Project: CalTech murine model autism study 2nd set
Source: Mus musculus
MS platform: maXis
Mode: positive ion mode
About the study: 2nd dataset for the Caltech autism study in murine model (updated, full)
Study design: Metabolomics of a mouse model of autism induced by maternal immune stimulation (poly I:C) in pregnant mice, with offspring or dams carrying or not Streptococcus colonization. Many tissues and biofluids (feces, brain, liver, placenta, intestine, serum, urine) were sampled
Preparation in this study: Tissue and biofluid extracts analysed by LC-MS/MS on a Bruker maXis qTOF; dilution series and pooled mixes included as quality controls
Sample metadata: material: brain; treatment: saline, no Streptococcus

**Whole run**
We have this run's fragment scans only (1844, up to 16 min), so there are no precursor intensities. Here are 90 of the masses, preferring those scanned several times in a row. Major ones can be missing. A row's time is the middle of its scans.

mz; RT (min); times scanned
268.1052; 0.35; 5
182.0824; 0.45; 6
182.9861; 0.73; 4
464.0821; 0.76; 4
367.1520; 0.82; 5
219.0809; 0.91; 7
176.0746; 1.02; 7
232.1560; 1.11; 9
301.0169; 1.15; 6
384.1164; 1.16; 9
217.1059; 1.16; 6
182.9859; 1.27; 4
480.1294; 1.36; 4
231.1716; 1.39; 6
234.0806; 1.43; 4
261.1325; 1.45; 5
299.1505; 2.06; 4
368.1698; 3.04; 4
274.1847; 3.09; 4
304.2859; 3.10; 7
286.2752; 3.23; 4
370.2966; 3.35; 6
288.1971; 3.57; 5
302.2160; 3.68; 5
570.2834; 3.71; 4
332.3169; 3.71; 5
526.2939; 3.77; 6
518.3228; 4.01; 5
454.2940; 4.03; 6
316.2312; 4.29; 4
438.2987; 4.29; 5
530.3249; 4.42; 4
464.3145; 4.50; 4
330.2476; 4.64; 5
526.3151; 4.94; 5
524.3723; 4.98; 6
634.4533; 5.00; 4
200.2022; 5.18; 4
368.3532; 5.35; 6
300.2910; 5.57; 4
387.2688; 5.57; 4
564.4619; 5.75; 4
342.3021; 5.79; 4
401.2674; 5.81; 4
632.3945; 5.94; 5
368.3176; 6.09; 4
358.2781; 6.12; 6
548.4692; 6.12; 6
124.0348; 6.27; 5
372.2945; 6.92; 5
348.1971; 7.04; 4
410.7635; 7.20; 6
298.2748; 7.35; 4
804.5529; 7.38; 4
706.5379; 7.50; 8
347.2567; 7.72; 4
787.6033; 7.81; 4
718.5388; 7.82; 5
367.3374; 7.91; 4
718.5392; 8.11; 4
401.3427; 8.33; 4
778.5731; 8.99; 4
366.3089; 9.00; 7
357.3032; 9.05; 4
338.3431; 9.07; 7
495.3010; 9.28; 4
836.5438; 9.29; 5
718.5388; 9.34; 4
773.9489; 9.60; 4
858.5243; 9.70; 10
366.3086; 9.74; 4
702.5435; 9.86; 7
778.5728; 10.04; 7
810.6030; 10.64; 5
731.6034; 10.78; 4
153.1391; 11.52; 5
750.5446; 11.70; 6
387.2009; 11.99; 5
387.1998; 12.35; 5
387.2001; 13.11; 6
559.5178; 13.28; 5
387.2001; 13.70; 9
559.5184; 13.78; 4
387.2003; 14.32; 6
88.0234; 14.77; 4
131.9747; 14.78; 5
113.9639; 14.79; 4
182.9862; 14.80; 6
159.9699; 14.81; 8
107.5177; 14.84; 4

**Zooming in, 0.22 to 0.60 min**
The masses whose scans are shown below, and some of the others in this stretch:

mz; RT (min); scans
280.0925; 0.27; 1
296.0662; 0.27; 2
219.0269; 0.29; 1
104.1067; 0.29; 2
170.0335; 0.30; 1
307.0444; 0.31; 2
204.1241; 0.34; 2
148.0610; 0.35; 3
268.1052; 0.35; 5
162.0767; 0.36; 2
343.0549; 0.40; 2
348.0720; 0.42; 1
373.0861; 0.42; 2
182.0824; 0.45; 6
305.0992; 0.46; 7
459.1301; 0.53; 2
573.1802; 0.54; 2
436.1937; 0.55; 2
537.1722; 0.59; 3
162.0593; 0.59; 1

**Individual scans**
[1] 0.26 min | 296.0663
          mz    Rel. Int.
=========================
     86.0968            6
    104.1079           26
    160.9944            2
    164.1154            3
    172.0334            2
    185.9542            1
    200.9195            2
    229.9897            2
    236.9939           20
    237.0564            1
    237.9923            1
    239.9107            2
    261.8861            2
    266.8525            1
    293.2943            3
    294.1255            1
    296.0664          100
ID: Likely Glycero-3-phosphocholine, C[N+](C)(C)CCOP(=O)([O-])OCC(O)CO (C8H20NO6P, [M+K]+). Confidence 0.89. Likely class: Glycerophospholipids. A better scan would help confirm this.
Fragment ions: 86.0968: C5H12N+; 104.1079: C5H14NO+ choline; 236.9939: C5H11KO6P+ loss of C3H9N; 296.0664: C8H20KNO6P+ (precursor)
Chance of each structure for C8H20NO6P [M+K]+: Glycero-3-phosphocholine, C[N+](C)(C)CCOP(=O)([O-])OCC(O)CO, p=0.89; other, p=0.11

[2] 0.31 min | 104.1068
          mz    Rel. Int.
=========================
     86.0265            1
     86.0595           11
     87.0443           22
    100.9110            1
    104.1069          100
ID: Best ion formula, uncertain: C5H14NO+. May be an in-source fragment.

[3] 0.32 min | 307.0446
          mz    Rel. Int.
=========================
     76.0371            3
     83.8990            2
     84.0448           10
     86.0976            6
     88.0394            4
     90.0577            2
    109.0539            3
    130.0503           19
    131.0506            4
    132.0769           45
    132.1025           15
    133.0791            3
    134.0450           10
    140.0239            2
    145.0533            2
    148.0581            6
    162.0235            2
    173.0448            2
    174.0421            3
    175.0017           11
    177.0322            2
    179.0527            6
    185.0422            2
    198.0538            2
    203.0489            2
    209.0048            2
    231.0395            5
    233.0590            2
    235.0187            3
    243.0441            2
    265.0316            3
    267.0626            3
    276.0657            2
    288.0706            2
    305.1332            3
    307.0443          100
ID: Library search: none. No formula scored well. Mass differences fit C5H8O4 to 175.0017. Small ions: 130.0503 C5H8NO3+, 88.0394 C3H6NO2+, 84.0448 C4H6NO+. Commonly read as 84.0448 (glutamate or glutamine fragment), though other structures fit.

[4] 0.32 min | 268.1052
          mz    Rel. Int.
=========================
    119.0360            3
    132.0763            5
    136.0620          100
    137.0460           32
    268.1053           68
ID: Likely Adenosine, Nc1ncnc2c1ncn2C1OC(CO)C(O)C1O (C10H13N5O4, [M+H]+). Confidence 0.84. Likely class: Purine nucleosides.
Fragment ions: 132.0763: C4H10N3O2+ loss of C6H4N2O2; 136.0620: C5H6N5+ protonated adenine; 137.0460: C5H5N4O+ loss of C5H9NO3; 268.1053: C10H14N5O4+ (precursor)
Chance of each structure for C10H13N5O4 [M+H]+: Adenosine, Nc1ncnc2c1ncn2C1OC(CO)C(O)C1O, p=0.84; other, p=0.16

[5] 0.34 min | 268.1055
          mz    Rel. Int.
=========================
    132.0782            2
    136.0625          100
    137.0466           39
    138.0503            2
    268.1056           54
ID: Likely Adenosine, Nc1ncnc2c1ncn2C1OC(CO)C(O)C1O (C10H13N5O4, [M+H]+). Confidence 0.83. Likely class: Purine nucleosides.
Fragment ions: 136.0625: C5H6N5+ protonated adenine; 137.0466: C5H5N4O+ loss of C5H9NO3; 268.1056: C10H14N5O4+ (precursor)
Chance of each structure for C10H13N5O4 [M+H]+: Adenosine, Nc1ncnc2c1ncn2C1OC(CO)C(O)C1O, p=0.83; other, p=0.17

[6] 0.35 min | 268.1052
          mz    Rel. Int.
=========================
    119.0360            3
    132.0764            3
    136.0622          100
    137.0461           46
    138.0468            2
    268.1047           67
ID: Likely Adenosine, Nc1ncnc2c1ncn2C1OC(CO)C(O)C1O (C10H13N5O4, [M+H]+). Confidence 0.83. Likely class: Purine nucleosides.
Fragment ions: 136.0622: C5H6N5+ protonated adenine; 137.0461: C5H5N4O+ loss of C5H9NO3; 268.1047: C10H14N5O4+ (precursor)
Chance of each structure for C10H13N5O4 [M+H]+: Adenosine, Nc1ncnc2c1ncn2C1OC(CO)C(O)C1O, p=0.83; other, p=0.17

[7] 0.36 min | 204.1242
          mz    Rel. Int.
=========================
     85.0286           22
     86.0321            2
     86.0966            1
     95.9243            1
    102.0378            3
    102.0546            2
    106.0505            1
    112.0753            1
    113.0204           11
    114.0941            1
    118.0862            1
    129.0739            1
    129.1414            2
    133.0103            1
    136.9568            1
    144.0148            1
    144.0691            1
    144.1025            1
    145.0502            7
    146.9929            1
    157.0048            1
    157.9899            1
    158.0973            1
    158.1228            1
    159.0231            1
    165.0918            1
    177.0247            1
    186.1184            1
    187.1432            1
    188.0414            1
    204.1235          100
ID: Ion formula C9H18NO4+; adduct and structure open. A better scan would help confirm this. Confidence 0.98.
Fragment ions: 85.0286: C4H5O2+ loss of C5H13NO2; 86.0966: C5H12N+ loss of C4H6O4; 102.0546: C4H8NO2+ loss of C5H10O2; 118.0862: C5H12NO2+ loss of C4H6O2; 144.1025: C7H14NO2+ loss of C2H4O2; 145.0502: C6H9O4+ loss of C3H9N; 204.1235: C9H18NO4+ (precursor)

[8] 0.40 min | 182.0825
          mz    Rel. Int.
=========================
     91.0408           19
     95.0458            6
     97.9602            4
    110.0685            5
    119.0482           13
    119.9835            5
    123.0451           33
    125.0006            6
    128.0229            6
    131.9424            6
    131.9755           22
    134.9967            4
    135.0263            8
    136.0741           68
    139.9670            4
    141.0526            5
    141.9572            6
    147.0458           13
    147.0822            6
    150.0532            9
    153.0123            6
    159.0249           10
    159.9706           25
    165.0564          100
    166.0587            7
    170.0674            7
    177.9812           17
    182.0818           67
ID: Ion formula C9H12NO3+; adduct and structure open. A better scan would help confirm this.

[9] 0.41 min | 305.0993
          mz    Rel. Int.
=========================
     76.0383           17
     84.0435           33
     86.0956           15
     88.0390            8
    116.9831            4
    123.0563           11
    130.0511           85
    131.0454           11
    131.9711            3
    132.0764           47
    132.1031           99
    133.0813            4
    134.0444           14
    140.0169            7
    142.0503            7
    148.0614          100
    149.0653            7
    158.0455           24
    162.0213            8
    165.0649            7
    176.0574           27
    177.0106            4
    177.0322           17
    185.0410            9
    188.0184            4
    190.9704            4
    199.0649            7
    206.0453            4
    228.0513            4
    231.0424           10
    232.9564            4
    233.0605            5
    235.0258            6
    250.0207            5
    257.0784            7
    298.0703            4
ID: Likely spaglumic acid, CC(=O)NC(CC(=O)O)C(=O)NC(CCC(=O)O)C(=O)O or a close isomer (C11H16N2O8, [M+H]+). Confidence 0.71.
Fragment ions: 86.0956: C5H12N+; 88.0390: C3H6NO2+; 123.0563: C6H7N2O+ loss of C5H10O7; 131.0454: C4H7N2O3+ loss of C7H10O5; 132.1031: C6H14NO2+ loss of C5H3NO6; 134.0444: C4H8NO4+ loss of C7H9NO4; 142.0503: C6H8NO3+ loss of C5H9NO5; 148.0614: C5H10NO4+ loss of C6H7NO4; 158.0455: C6H8NO4+ loss of C5H9NO4; 176.0574: C9H8N2O2+•; 185.0410: C3H9N2O7+ loss of C8H8O; 206.0453: C10H8NO4+; 228.0513: C9H10NO6+ loss of C2H7NO2; 257.0784: C10H13N2O6+ loss of CH4O2
Chance of each structure for C11H16N2O8 [M+H]+: spaglumic acid, CC(=O)NC(CC(=O)O)C(=O)NC(CCC(=O)O)C(=O)O, p=0.22; CC(=O)NC(CC(=O)NC(CCC(=O)O)C(=O)O)C(=O)O, p=0.13; CC(=O)OC(=O)C(N)CCC(=O)OC(=O)C(N)CC(=O)O, p=0.04; other, p=0.61

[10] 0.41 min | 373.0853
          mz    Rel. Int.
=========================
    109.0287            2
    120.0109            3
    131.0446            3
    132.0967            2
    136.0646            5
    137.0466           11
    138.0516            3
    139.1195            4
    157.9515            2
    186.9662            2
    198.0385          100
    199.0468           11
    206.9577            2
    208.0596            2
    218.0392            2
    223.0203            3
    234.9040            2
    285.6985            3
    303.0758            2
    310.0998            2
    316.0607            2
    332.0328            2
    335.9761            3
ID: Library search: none. Tentative formulas, best first: C16H16F3N2O3S+ 0.11.

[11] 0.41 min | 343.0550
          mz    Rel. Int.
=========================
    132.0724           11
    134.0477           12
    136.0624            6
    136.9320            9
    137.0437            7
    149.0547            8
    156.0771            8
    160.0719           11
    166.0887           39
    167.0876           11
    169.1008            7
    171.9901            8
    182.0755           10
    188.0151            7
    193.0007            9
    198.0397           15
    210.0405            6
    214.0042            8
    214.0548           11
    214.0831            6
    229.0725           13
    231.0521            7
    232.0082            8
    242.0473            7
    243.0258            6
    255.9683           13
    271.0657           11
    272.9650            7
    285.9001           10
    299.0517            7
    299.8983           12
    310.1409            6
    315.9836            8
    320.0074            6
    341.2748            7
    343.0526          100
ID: Elutes with scan 9, and together they fit one molecule, C11H16N2O8, as [M+H]+ there and [M+K]+ here. The ion is then C11H16KN2O8+.

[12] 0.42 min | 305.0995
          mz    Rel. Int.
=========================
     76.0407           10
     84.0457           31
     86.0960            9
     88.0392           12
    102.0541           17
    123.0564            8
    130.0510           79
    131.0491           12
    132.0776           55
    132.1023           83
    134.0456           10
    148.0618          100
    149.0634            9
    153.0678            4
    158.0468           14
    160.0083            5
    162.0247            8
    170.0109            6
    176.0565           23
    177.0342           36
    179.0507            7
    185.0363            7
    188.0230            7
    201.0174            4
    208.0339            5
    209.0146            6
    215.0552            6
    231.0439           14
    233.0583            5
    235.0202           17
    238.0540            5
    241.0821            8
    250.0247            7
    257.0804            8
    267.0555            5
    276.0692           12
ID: Ion formula C11H17N2O8+; adduct and structure open. Confidence 0.91.
Fragment ions: 86.0960: C5H12N+; 88.0392: C3H6NO2+; 123.0564: C6H7N2O+ loss of C5H10O7; 130.0510: C5H8NO3+ loss of C6H9NO5; 131.0491: C9H7O+; 132.1023: C6H14NO2+ loss of C5H3NO6; 134.0456: C4H8NO4+ loss of C7H9NO4; 158.0468: C9H6N2O+•; 176.0565: C6H10NO5+ loss of C5H7NO3; 215.0552: C9H11O6+ loss of C2H6N2O2; 235.0202: C6H7N2O8+ loss of C5H10; 241.0821: C10H13N2O5+ loss of CH2O2 + H2O

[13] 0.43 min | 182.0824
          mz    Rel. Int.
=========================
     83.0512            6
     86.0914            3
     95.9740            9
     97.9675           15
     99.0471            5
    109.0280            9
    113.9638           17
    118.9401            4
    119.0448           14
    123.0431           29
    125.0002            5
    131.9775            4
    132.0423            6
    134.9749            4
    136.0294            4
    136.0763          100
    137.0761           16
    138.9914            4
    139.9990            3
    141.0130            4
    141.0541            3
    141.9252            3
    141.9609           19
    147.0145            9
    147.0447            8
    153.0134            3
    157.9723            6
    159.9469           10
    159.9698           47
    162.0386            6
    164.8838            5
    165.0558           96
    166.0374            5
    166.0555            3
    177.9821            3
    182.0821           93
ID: Likely Tyrosine, NC(Cc1ccc(O)cc1)C(=O)O (C9H11NO3, [M+H]+). Confidence 0.87. Likely class: Carboxylic acids and derivatives. A better scan would help confirm this.
Fragment ions: 109.0280: C6H5O2+ loss of C3H7NO; 136.0763: C8H10NO+ tyrosine immonium; 147.0447: C9H7O2+ loss of H2O + NH3; 165.0558: C9H9O3+ loss of NH3; 182.0821: C9H12NO3+ (precursor)
Chance of each structure for C9H11NO3 [M+H]+: Tyrosine, NC(Cc1ccc(O)cc1)C(=O)O, p=0.87; other, p=0.13

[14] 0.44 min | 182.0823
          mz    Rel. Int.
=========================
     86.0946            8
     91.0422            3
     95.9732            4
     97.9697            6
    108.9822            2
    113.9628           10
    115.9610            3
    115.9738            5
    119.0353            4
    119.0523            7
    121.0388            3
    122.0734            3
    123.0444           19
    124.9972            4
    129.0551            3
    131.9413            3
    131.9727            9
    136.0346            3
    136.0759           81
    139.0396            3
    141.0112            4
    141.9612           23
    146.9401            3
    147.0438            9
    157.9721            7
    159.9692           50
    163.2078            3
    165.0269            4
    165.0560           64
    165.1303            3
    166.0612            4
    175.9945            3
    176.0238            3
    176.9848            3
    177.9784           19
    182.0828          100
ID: Tyrosine, NC(Cc1ccc(O)cc1)C(=O)O; C9H11NO3, [M+H]+. No standard was run.

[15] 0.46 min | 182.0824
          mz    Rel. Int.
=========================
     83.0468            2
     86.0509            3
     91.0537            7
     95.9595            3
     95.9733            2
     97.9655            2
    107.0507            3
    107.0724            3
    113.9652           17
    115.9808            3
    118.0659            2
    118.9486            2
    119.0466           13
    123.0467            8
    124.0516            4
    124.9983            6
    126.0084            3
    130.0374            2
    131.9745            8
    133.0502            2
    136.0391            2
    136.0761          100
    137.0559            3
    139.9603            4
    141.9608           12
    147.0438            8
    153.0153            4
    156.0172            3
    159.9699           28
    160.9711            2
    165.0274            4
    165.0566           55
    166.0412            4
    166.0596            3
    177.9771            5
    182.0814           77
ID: Ion formula C9H12NO3+; adduct and structure open. A better scan would help confirm this.

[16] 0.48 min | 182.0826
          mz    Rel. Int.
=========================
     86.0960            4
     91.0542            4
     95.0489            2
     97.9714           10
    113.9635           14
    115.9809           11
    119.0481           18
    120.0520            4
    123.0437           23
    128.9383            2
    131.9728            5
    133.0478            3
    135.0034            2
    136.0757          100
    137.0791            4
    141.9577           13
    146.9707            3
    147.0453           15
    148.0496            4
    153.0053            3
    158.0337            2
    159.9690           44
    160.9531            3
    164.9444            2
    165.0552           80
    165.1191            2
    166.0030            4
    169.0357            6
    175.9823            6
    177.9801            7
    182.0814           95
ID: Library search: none. No formula scored well. Mass differences fit NH3 to 165.0552, H2O + NH3 to 147.0453.

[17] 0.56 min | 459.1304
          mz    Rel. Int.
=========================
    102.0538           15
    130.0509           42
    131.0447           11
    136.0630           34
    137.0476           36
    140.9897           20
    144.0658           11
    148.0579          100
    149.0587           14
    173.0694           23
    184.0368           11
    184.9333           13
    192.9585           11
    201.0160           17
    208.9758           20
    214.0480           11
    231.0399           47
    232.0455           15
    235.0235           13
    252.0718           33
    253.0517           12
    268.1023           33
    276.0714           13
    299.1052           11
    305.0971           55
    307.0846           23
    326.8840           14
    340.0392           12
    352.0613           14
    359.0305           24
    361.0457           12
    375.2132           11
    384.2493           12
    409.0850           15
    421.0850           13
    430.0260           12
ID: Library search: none. No formula scored well. Small ions: 144.0658 C6H10NO3+, 130.0509 C5H8NO3+.

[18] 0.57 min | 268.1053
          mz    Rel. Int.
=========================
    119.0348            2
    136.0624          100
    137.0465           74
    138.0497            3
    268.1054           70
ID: Likely Adenosine, Nc1ncnc2c1ncn2C1OC(CO)C(O)C1O (C10H13N5O4, [M+H]+). Confidence 0.82. Likely class: Purine nucleosides.
Fragment ions: 136.0624: C5H6N5+ protonated adenine; 137.0465: C5H5N4O+ loss of C5H9NO3; 268.1054: C10H14N5O4+ (precursor)
Chance of each structure for C10H13N5O4 [M+H]+: Adenosine, Nc1ncnc2c1ncn2C1OC(CO)C(O)C1O, p=0.82; other, p=0.18

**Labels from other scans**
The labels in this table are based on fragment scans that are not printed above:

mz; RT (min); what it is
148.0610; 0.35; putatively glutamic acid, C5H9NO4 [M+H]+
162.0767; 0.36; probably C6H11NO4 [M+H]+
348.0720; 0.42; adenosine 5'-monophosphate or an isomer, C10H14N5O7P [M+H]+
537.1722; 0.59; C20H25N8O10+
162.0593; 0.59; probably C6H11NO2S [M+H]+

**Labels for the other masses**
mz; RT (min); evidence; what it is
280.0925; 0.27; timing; probably [M+Na]+ of the molecule that gives 296.0662 (likely Glycero-3-phosphocholine)
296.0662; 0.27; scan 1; likely Glycero-3-phosphocholine, C8H20NO6P [M+K]+
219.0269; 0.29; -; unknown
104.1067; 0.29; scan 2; tentatively C5H14NO+
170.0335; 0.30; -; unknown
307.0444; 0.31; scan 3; unknown
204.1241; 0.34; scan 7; probably C9H18NO4+
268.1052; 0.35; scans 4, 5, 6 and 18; likely Adenosine, C10H13N5O4 [M+H]+
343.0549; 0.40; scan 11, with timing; probably [M+K]+ of the molecule that gives 305.0992 (likely spaglumic acid or an isomer)
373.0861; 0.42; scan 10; unknown
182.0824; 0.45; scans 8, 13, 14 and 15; likely Tyrosine, C9H11NO3 [M+H]+
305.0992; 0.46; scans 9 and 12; likely spaglumic acid or an isomer, C11H16N2O8 [M+H]+
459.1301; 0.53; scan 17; unknown
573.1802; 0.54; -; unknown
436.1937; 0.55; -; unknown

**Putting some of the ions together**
- At 0.27 min, 2 masses probably come from one molecule, likely Glycero-3-phosphocholine (C8H20NO6P): 296.0662 [M+K]+ and 280.0925 [M+Na]+.
- At 0.46 min, 2 masses probably come from one molecule, likely spaglumic acid or an isomer (C11H16N2O8): 305.0992 [M+H]+ and 343.0549 [M+K]+.